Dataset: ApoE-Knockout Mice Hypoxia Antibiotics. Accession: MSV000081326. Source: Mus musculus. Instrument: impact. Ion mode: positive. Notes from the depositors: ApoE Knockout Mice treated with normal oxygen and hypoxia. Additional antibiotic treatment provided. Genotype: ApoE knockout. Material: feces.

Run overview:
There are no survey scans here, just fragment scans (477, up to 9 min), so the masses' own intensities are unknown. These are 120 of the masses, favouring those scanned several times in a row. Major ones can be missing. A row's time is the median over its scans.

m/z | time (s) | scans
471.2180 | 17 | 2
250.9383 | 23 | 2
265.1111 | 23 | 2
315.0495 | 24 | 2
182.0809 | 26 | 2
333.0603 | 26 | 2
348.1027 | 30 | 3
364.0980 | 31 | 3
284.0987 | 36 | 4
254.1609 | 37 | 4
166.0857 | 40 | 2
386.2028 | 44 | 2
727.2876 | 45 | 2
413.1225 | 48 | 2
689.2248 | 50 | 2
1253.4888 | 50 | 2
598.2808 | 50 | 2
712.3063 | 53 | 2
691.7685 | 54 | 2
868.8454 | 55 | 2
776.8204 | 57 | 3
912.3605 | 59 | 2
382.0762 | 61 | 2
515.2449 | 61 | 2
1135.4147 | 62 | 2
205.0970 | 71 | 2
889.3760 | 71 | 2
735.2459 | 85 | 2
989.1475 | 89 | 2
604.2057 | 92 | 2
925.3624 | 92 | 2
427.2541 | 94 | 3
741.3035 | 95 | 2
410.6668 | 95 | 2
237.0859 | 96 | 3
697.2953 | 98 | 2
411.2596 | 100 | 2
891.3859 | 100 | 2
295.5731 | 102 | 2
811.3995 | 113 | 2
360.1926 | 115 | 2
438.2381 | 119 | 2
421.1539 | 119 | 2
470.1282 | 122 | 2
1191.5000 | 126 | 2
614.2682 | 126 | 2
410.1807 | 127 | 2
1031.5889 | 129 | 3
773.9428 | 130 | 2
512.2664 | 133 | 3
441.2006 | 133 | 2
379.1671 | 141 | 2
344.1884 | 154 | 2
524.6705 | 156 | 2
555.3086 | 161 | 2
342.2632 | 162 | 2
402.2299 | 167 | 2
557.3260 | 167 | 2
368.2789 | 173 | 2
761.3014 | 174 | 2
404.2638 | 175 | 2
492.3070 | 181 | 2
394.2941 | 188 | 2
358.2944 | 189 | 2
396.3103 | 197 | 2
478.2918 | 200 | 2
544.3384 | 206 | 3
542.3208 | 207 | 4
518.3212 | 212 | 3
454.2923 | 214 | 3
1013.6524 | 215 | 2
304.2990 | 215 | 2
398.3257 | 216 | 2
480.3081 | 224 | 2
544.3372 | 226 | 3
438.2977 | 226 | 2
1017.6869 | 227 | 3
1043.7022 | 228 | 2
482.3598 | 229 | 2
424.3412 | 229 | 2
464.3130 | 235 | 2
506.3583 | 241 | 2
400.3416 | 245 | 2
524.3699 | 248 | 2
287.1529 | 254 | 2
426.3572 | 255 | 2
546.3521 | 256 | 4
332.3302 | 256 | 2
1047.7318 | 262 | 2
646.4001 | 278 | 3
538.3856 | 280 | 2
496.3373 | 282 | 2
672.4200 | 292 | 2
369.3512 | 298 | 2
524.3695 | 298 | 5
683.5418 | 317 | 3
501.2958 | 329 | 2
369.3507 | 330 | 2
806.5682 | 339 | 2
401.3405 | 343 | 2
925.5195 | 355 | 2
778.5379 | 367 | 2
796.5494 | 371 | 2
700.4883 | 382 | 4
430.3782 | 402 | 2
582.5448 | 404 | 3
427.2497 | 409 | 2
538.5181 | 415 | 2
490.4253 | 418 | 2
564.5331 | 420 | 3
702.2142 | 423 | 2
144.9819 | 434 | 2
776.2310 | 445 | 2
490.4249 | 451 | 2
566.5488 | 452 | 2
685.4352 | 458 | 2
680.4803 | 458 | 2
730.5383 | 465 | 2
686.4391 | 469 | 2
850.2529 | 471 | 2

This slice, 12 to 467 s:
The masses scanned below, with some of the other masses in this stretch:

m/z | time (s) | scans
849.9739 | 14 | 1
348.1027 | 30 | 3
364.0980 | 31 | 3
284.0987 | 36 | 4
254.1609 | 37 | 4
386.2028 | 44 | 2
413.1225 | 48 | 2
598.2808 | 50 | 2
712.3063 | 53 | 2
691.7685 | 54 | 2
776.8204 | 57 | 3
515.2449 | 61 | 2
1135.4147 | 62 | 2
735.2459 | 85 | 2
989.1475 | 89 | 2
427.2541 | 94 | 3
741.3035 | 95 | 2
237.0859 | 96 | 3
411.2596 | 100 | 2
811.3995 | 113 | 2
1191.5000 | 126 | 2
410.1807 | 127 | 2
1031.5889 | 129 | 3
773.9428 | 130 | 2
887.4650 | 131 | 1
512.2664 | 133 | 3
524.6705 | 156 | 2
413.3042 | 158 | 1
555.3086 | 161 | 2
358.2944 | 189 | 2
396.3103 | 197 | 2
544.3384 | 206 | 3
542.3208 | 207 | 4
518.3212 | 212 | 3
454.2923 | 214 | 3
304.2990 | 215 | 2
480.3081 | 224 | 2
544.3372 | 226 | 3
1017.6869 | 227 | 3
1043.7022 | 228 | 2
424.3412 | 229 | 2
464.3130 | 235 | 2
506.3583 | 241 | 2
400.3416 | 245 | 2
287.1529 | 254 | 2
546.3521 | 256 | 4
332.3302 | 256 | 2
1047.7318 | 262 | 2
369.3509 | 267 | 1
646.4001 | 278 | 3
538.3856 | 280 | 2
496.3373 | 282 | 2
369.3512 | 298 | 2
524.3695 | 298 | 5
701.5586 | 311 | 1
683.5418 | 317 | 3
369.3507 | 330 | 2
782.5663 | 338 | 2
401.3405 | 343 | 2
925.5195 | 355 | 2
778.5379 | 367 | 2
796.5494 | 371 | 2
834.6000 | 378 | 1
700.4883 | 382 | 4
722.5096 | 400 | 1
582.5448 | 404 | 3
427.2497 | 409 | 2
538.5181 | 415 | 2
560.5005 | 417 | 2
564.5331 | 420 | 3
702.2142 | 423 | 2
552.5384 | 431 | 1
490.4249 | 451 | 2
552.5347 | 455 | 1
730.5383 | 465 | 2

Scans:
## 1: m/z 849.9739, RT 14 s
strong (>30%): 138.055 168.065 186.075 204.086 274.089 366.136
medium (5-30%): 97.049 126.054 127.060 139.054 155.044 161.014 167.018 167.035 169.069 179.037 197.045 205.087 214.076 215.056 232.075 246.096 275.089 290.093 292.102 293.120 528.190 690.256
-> By mass alone: 168.065 C8H10NO3+, 155.044 C6H7N2O3+, 138.055 C7H8NO2+.

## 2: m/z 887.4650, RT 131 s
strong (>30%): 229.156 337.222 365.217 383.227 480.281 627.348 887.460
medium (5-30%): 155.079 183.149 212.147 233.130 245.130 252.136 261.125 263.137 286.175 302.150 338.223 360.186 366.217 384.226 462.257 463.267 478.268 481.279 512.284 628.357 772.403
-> C46H63N8O10+; most likely C46H62N8O10 as [M+H]+. No structure assigned. Likely class: Carboxylic acids and derivatives.
Structure candidates for C46H62N8O10 [M+H]+, most likely first:
  CCC(C)C(NC(=O)C1CCCN1C(=O)CNC(=O)C1CCCN1C(=O)C(Cc1ccccc1)NC(=O)C1CCCN1C(=O)C(N)Cc1ccc(O)cc1)C(=O)N1CCCC1C(=O)O (38%)
  CC(C)CC(NC(=O)C1CCCN1C(=O)CNC(=O)C1CCCN1C(=O)C(Cc1ccccc1)NC(=O)C1CCCN1C(=O)C(N)Cc1ccc(O)cc1)C(=O)N1CCCC1C(=O)O (in silico) (3%)
  none of these (59%)
Peak assignments:
  887.460 C46H63N8O10+ (precursor)
  384.226 C22H30N3O3+
  263.137 C14H19N2O3+
  252.136 C17H18NO+
  229.156 C14H19N3+•
  155.079 C5H9N5O+•

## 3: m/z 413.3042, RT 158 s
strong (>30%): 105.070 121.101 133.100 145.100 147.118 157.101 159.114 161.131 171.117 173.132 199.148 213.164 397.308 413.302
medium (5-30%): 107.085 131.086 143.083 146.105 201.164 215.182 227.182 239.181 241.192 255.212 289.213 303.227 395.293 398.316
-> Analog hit: a known compound | CC(CCC(O)C(C)C(=O)O)C1CCC2C3C(O)CC4CC(O)CCC4(C)C3CCC12C | [M+H-2H2O]+ | delta -2.0157 | -H2. 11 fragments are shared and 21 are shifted. Ion formula C27H41O3+. The link is tentative.
Peak assignments:
  413.302 C27H41O3+ (precursor)
  395.293 C27H39O2+ (loss of H2O)
  213.164 C16H21+
  201.164 C15H21+
  173.132 C13H17+
  171.117 C13H15+
  161.131 C12H17+
  157.101 C12H13+
  145.100 C11H13+
  133.100 C10H13+
  121.101 C9H13+
  107.085 C8H11+
  105.070 C8H9+

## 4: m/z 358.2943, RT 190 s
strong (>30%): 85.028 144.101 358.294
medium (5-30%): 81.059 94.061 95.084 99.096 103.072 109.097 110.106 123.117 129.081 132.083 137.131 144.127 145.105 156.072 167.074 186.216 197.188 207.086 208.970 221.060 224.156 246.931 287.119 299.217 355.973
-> Composition C20H40NO4+; not identified further. Likely class: Fatty Acyls.
Peak assignments:
  358.294 C20H40NO4+ (precursor)
  197.188 C13H25O+
  144.101 C7H14NO2+
  137.131 C10H17+
  123.117 C9H15+
  95.084 C7H11+
  85.028 C4H5O2+

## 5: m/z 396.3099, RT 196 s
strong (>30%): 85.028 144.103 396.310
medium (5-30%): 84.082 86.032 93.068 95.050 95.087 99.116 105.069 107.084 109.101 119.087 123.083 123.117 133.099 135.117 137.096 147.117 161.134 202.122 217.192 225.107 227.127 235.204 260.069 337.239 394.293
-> Composition C23H42NO4+; not identified further.
Peak assignments:
  396.310 C23H42NO4+ (precursor)
  235.204 C16H27O+
  227.127 C12H19O4+
  202.122 C13H16NO+
  147.117 C11H15+
  135.117 C10H15+
  123.117 C9H15+
  109.101 C8H13+
  105.069 C8H9+
  99.116 C7H15+
  85.028 C4H5O2+

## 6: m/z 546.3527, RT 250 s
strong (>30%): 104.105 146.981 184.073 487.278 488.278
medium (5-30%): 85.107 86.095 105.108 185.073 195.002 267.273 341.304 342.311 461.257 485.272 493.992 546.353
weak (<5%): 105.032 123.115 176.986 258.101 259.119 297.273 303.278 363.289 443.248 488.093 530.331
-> Tentatively the lipid LPC 18:0 (C26H54NO7P, [M+Na]+).
Peak assignments:
  546.353 C26H54NNaO7P+ (precursor)
  487.278 C23H45NaO7P+ (loss of C3H9N)
  363.289 C23H39O3+
  341.304 C21H41O3+
  195.002 C3H9NaO6P+
  146.981 C2H5NaO4P+
  105.032 C7H5O+
  86.095 C5H12N+

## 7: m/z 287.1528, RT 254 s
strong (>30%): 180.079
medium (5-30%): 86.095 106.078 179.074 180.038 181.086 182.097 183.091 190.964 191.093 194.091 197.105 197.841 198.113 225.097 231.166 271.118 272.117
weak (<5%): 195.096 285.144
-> Best ion formula, uncertain: C20H19N2+. A better scan would help confirm this.
Peak assignments:
  183.091 C12H11N2+
  180.079 C13H10N+
  106.078 C8H10+•

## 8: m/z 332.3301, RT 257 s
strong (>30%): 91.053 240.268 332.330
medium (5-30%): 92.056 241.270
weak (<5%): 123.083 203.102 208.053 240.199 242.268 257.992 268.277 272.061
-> Composition C23H42N+; not identified further. Likely class: Benzene and substituted derivatives. A better scan would help confirm this.
Peak assignments:
  332.330 C23H42N+ (precursor)
  240.268 C16H34N+ (loss of C7H8)
  91.053 C7H7+

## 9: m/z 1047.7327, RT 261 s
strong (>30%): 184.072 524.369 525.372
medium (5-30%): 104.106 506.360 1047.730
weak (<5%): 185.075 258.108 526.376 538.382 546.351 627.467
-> Composition C52H109N2O14P2+; not identified further. Some main peaks are unassigned, so the spectrum may be mixed.

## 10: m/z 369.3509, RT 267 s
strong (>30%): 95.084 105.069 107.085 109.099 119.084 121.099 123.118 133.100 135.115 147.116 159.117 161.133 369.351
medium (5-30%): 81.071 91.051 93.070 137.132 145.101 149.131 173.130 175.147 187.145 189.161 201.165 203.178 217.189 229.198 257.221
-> Tentatively 5-beta-cholestan-3-beta,6-beta-diol, CC(C)CCCC(C)C1CCC2C3CC(O)C4CC(O)CCC4(C)C3CCC12C or a related isomer (C27H48O2, [M+H-2H2O]+).

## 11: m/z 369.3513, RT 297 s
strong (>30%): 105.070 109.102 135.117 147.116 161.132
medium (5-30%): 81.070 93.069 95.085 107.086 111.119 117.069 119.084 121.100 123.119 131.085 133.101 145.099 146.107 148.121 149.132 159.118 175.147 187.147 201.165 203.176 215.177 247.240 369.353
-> C27H45+; most likely C27H48O2 as [M+H-2H2O]+. No structure assigned. Likely class: Steroids and steroid derivatives.
Structure candidates for C27H48O2 [M+H-2H2O]+, most likely first:
  5-beta-cholestan-3-beta,6-beta-diol, CC(C)CCCC(C)C1CCC2C3CC(O)C4CC(O)CCC4(C)C3CCC12C (13%)
  CC(C)CCCC(C)C1CCC2C3CCC4CC(O)CC(O)C4(C)C3CCC12C (6%)
  5beta-cholestane-3alpha,7alpha-diol, CC(C)CCCC(C)C1CCC2C3C(O)CC4CC(O)CCC4(C)C3CCC12C (5%)
  5alpha-Hydroxycholesterol, CC(C)CCCC(C)C1CCC2C3CCC4(O)CC(O)CCC4(C)C3CCC12C (5%)
  none of these (71%)
Peak assignments:
  369.353 C27H45+ (precursor)
  247.240 C18H31+
  187.147 C14H19+
  175.147 C13H19+
  161.132 C12H17+
  149.132 C11H17+
  147.116 C11H15+
  135.117 C10H15+
  133.101 C10H13+
  131.085 C10H11+
  121.100 C9H13+
  117.069 C9H9+
  107.086 C8H11+
  105.070 C8H9+
  95.085 C7H11+
  93.069 C7H9+
  81.070 C6H9+

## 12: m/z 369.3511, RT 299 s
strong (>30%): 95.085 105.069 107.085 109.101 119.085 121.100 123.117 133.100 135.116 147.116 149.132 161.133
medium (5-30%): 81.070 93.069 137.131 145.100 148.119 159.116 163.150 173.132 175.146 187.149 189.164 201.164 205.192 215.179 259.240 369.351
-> C27H45+; most likely C27H48O2 as [M+H-2H2O]+. No structure assigned. Likely class: Steroids and steroid derivatives.
Structure candidates for C27H48O2 [M+H-2H2O]+, most likely first:
  5-beta-cholestan-3-beta,6-beta-diol, CC(C)CCCC(C)C1CCC2C3CC(O)C4CC(O)CCC4(C)C3CCC12C (13%)
  CC(C)CCCC(C)C1CCC2C3CCC4CC(O)CC(O)C4(C)C3CCC12C (6%)
  5beta-cholestane-3alpha,7alpha-diol, CC(C)CCCC(C)C1CCC2C3C(O)CC4CC(O)CCC4(C)C3CCC12C (5%)
  5alpha-Hydroxycholesterol, CC(C)CCCC(C)C1CCC2C3CCC4(O)CC(O)CCC4(C)C3CCC12C (5%)
  none of these (71%)
Peak assignments:
  369.351 C27H45+ (precursor)
  259.240 C19H31+
  215.179 C16H23+
  189.164 C14H21+
  175.146 C13H19+
  173.132 C13H17+
  159.116 C12H15+
  149.132 C11H17+
  147.116 C11H15+
  145.100 C11H13+
  135.116 C10H15+
  133.100 C10H13+
  123.117 C9H15+
  121.100 C9H13+
  119.085 C9H11+
  109.101 C8H13+
  107.085 C8H11+
  105.069 C8H9+
  95.085 C7H11+
  93.069 C7H9+
  81.070 C6H9+

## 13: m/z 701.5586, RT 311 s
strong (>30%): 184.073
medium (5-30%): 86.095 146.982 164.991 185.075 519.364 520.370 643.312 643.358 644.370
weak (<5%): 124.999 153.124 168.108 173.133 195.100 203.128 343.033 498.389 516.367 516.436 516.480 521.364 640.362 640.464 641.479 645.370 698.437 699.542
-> Likely the lipid SM 34:2;O2 (C39H77N2O6P, [M+H]+).
Peak assignments:
  184.073 C5H15NO4P+
  146.982 C4H4O4P+

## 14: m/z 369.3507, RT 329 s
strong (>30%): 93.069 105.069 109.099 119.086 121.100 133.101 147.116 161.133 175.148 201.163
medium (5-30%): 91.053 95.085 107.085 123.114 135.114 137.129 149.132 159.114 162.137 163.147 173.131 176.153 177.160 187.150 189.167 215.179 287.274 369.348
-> C27H45+; most likely C27H48O2 as [M+H-2H2O]+. No structure assigned. Likely class: Steroids and steroid derivatives.
Structure candidates for C27H48O2 [M+H-2H2O]+, most likely first:
  5-beta-cholestan-3-beta,6-beta-diol, CC(C)CCCC(C)C1CCC2C3CC(O)C4CC(O)CCC4(C)C3CCC12C (13%)
  CC(C)CCCC(C)C1CCC2C3CCC4CC(O)CC(O)C4(C)C3CCC12C (6%)
  5beta-cholestane-3alpha,7alpha-diol, CC(C)CCCC(C)C1CCC2C3C(O)CC4CC(O)CCC4(C)C3CCC12C (5%)
  5alpha-Hydroxycholesterol, CC(C)CCCC(C)C1CCC2C3CCC4(O)CC(O)CCC4(C)C3CCC12C (5%)
  none of these (71%)
Peak assignments:
  369.348 C27H45+ (precursor)
  215.179 C16H23+
  201.163 C15H21+
  175.148 C13H19+
  173.131 C13H17+
  163.147 C12H19+
  161.133 C12H17+
  149.132 C11H17+
  147.116 C11H15+
  133.101 C10H13+
  121.100 C9H13+
  107.085 C8H11+
  105.069 C8H9+
  95.085 C7H11+
  93.069 C7H9+

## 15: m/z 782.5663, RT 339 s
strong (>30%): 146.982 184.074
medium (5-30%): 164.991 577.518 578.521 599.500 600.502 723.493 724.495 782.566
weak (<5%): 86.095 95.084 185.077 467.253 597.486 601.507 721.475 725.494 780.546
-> Composition C42H82NNaO8P+; not identified further. Likely class: Glycerophospholipids.
Peak assignments:
  782.566 C42H82NNaO8P+ (precursor)
  723.493 C39H73NaO8P+ (loss of C3H9N)
  597.486 C39H65O4+
  164.991 C2H7NaO5P+
  146.982 C2H5NaO4P+

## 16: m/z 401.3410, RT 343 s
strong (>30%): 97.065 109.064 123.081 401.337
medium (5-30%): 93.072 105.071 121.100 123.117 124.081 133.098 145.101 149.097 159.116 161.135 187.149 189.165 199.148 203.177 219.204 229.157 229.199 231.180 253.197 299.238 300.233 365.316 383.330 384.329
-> Composition C27H45O2+; not identified further.

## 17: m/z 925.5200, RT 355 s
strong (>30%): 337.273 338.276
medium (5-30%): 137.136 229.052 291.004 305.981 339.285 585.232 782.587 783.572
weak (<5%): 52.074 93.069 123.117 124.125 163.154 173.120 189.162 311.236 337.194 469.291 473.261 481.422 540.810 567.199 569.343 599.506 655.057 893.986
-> [M+H]+ of C45H82O15P2; probably CCCCCC=CCC=CCCCCCCCC(=O)OCC(O)COP(=O)(O)OCC(O)COP(=O)(O)OCC(O)COC(=O)CCCCCCCC=CCC=CCCCCC or a near isomer. A better scan would help confirm this.
Structure candidates for C45H82O15P2 [M+H]+, most likely first:
  CCCCCC=CCC=CCCCCCCCC(=O)OCC(O)COP(=O)(O)OCC(O)COP(=O)(O)OCC(O)COC(=O)CCCCCCCC=CCC=CCCCCC (34%)
  CCC=CCC=CCC=CCCCCCCCC(=O)OCC(O)COP(=O)(O)OCC(O)COP(=O)(O)OCC(O)COC(=O)CCCCCCCC=CCCCCCCCC (5%)
  CCC=CCC=CCC=CCCCCCCCC(=O)OCC(O)COP(=O)(O)OCC(O)COP(=O)(O)OCC(O)COC(=O)CCCCCCCCCC=CCCCCCC (4%)
  CCC=CC=CC=CCCCCCCCCCC(=O)OCC(O)COP(=O)(O)OCC(O)COP(=O)(O)OCC(O)COC(=O)CCCCCCCCCC=CCCCCCC (3%)
  CCCCCC=CCC=CCC=CCCCCC(=O)OCC(O)COP(=O)(O)OCC(O)COP(=O)(O)OCC(O)COC(=O)CCCCCCCC=CCCCCCCCC (3%)
  none of these (51%)
Peak assignments:
  481.422 C30H57O4+
  337.273 C21H37O3+
  291.004 C13H8O6P+
  123.117 C9H15+
  93.069 C7H9+

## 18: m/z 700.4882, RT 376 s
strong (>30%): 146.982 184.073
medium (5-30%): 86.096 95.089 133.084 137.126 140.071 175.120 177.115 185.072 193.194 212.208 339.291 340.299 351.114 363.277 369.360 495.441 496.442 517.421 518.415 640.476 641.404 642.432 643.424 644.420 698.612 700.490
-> Likely the lipid PC 30:3 (C38H70NO8P, [M+H]+).
Peak assignments:
  700.490 C38H71NO8P+ (precursor)
  517.421 C33H57O4+
  495.441 C34H57NO+•
  340.299 C24H38N+
  339.291 C24H37N+•
  193.194 C14H25+
  184.073 C5H15NO4P+
  140.071 C7H10NO2+
  86.096 C5H12N+

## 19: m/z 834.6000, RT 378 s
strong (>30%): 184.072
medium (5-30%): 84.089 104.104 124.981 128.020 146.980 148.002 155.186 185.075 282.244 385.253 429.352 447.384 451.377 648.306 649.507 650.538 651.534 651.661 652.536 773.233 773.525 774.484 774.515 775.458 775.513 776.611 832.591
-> [M+H]+ of PC 40:6, C48H84NO8P.
Peak assignments:
  451.377 C28H51O4+
  184.072 C5H15NO4P+

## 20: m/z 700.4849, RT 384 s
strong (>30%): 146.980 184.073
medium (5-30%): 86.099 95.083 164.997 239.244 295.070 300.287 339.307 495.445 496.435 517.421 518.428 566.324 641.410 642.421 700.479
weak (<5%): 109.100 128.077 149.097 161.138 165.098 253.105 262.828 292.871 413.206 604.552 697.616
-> Best ion formula, uncertain: C36H72NNaO8P+.
Peak assignments:
  700.479 C36H72NNaO8P+ (precursor)
  641.410 C33H63NaO8P+ (loss of C3H9N)
  496.435 C30H58NO4+
  413.206 C19H35NaO6P+
  300.287 C18H38NO2+
  109.100 C8H13+

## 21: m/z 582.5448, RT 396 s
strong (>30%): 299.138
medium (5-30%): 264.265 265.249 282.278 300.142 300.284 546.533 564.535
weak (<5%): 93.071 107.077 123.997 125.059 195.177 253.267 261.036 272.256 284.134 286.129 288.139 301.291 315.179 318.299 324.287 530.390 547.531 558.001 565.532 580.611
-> Best ion formula, uncertain: C36H72NO4+. Some main peaks are unassigned, so the spectrum may be mixed.

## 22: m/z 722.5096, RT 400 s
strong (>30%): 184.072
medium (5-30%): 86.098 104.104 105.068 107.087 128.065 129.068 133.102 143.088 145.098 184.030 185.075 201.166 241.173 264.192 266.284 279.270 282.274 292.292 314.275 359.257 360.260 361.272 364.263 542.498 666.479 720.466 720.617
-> Composition C41H73NO7P+; not identified further. Likely class: Glycerophospholipids.
Peak assignments:
  364.263 C25H34NO+
  361.272 C23H37O3+
  359.257 C23H35O3+
  266.284 C18H36N+
  184.072 C5H15NO4P+
  129.068 C10H9+

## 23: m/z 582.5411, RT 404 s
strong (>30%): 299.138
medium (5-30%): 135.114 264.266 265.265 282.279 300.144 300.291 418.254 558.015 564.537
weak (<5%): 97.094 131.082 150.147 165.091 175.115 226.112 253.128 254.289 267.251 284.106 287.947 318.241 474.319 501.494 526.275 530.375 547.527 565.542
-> Best ion formula, uncertain: C36H72NO4+. A better scan would help confirm this. Some main peaks are unassigned, so the spectrum may be mixed.

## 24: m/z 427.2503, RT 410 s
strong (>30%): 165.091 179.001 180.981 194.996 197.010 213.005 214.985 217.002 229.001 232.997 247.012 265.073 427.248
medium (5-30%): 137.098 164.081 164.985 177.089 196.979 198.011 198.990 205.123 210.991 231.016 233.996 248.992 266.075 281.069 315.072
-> By mass alone: 165.091 C10H13O2+.

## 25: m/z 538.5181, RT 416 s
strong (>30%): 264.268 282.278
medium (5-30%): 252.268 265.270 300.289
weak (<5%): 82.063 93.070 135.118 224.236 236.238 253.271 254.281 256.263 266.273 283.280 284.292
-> The fragments point to ceramide: Cer 18:1;O2/16:0, C34H67NO3, [M+H]+.
Peak assignments:
  300.289 C18H38NO2+
  284.292 C18H38NO+
  282.278 C18H36NO+
  264.268 C18H34N+
  252.268 C17H34N+

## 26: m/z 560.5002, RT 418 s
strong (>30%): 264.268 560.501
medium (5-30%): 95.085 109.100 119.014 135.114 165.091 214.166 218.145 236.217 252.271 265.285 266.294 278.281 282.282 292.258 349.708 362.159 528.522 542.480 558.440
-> Elutes with scan 25, and together they fit one molecule, C34H67NO3, as [M+H]+ there and [M+Na]+ here. Tentatively the lipid Cer 34:1;O2 (C34H67NO3, [M+Na]+).
Peak assignments:
  560.501 C34H67NNaO3+ (precursor)
  278.281 C17H37NNa+
  264.268 C18H34N+
  165.091 C10H13O2+
  109.100 C8H13+
  95.085 C7H11+

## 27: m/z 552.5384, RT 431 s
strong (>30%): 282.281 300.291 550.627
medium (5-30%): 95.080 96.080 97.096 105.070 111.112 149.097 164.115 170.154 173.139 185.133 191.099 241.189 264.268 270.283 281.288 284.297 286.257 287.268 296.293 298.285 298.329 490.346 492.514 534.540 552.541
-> By mass alone: 105.070 C8H9+, 96.080 C6H10N+.

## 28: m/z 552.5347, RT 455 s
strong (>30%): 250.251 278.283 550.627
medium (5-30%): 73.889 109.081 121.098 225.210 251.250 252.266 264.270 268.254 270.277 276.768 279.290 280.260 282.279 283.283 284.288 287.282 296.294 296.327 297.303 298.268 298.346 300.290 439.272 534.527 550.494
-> Best ion formula, uncertain: C35H70NO3+.

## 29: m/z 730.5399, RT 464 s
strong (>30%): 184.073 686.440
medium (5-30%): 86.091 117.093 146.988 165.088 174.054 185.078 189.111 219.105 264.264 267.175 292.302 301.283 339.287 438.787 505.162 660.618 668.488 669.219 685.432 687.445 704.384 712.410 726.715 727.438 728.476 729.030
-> Lipid: PC 32:2 (C40H76NO8P, [M+H]+). Sum composition; the individual chains are not resolved.
Peak assignments:
  339.287 C21H39O3+
  189.111 C9H17O4+
  184.073 C5H15NO4P+
  174.054 C10H8NO2+

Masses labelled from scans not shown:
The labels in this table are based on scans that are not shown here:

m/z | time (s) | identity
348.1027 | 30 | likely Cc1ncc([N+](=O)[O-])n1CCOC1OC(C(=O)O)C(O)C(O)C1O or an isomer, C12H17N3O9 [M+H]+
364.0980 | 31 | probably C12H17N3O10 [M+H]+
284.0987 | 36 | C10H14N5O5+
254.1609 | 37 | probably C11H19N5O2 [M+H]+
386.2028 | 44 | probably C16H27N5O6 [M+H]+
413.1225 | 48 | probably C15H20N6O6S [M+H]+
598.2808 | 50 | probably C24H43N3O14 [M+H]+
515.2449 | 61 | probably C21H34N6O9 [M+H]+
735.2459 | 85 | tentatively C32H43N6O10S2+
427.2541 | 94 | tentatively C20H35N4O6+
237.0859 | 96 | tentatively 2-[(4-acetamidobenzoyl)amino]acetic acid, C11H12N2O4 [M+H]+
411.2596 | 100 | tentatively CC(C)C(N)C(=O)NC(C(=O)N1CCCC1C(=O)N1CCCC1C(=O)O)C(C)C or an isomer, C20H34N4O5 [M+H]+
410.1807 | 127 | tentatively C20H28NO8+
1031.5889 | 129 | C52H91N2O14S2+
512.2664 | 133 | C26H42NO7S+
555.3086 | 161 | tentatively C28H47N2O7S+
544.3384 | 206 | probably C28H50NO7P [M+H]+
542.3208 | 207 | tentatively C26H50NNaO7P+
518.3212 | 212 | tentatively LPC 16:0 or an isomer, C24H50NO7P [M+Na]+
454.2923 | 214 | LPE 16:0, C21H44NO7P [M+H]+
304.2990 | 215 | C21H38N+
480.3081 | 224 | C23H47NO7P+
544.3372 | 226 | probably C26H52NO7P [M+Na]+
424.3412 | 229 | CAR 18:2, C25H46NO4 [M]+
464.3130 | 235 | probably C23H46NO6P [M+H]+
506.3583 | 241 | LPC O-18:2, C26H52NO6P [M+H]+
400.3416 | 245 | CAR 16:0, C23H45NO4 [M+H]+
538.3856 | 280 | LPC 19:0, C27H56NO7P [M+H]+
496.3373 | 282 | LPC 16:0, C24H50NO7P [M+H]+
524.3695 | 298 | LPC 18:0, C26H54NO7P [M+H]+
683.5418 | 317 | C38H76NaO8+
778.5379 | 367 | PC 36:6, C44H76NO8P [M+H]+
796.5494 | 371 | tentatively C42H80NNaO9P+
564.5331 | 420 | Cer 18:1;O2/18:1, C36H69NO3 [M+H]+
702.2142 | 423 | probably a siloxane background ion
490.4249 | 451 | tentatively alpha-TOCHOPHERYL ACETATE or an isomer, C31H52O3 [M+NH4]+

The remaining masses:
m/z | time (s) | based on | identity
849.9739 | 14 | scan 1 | not assigned
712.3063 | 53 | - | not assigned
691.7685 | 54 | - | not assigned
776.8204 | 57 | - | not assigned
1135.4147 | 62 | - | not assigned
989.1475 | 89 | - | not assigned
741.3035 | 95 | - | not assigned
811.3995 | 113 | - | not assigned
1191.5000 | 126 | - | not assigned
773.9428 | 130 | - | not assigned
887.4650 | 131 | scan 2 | probably C46H62N8O10 [M+H]+
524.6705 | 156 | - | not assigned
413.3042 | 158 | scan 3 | C27H41O3+
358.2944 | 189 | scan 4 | C20H40NO4+
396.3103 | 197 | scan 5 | C23H42NO4+
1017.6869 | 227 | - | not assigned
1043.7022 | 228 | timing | probably [2M+H]+ of the molecule that gives 544.3372 (C26H52NO7P)
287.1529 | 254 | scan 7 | tentatively C20H19N2+
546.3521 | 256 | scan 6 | tentatively LPC 18:0, C26H54NO7P [M+Na]+
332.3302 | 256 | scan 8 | probably C23H42N+
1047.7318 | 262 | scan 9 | probably C52H109N2O14P2+ (the spectrum may be mixed)
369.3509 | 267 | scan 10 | tentatively 5-beta-cholestan-3-beta,6-beta-diol or an isomer, C27H48O2 [M+H-2H2O]+
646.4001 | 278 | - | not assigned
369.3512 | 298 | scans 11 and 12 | probably C27H48O2 [M+H-2H2O]+
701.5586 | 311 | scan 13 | likely SM 34:2;O2, C39H77N2O6P [M+H]+
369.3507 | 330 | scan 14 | probably C27H48O2 [M+H-2H2O]+
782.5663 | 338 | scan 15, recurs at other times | C42H82NNaO8P+ (perhaps background, or a peak's tail)
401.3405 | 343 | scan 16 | probably C27H45O2+
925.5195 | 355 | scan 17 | likely CCCCCC=CCC=CCCCCCCCC(=O)OCC(O)COP(=O)(O)OCC(O)COP(=O)(O)OCC(O)COC(=O)CCCCCCCC=CCC=CCCCCC or an isomer, C45H82O15P2 [M+H]+
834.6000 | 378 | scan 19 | PC 40:6, C48H84NO8P [M+H]+
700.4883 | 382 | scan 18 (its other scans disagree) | likely PC 30:3, C38H70NO8P [M+H]+
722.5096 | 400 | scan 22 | C41H73NO7P+
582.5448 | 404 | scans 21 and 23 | tentatively C36H72NO4+ (the spectrum may be mixed)
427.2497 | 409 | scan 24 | not assigned
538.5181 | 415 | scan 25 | Cer 18:1;O2/16:0, C34H67NO3 [M+H]+
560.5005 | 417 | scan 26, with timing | probably [M+Na]+ of the molecule that gives 538.5181 (Cer 18:1;O2/16:0)
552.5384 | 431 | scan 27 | not assigned
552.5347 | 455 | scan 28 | tentatively C35H70NO3+
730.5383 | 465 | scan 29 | PC 32:2, C40H76NO8P [M+H]+

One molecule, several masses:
- At 226 s, 2 masses probably come from one molecule, C26H52NO7P: 544.3372 [M+Na]+ and 1043.7022 [2M+H]+.
- At 415 s, 2 masses probably come from one molecule, Cer 18:1;O2/16:0 (C34H67NO3): 538.5181 [M+H]+ and 560.5005 [M+Na]+.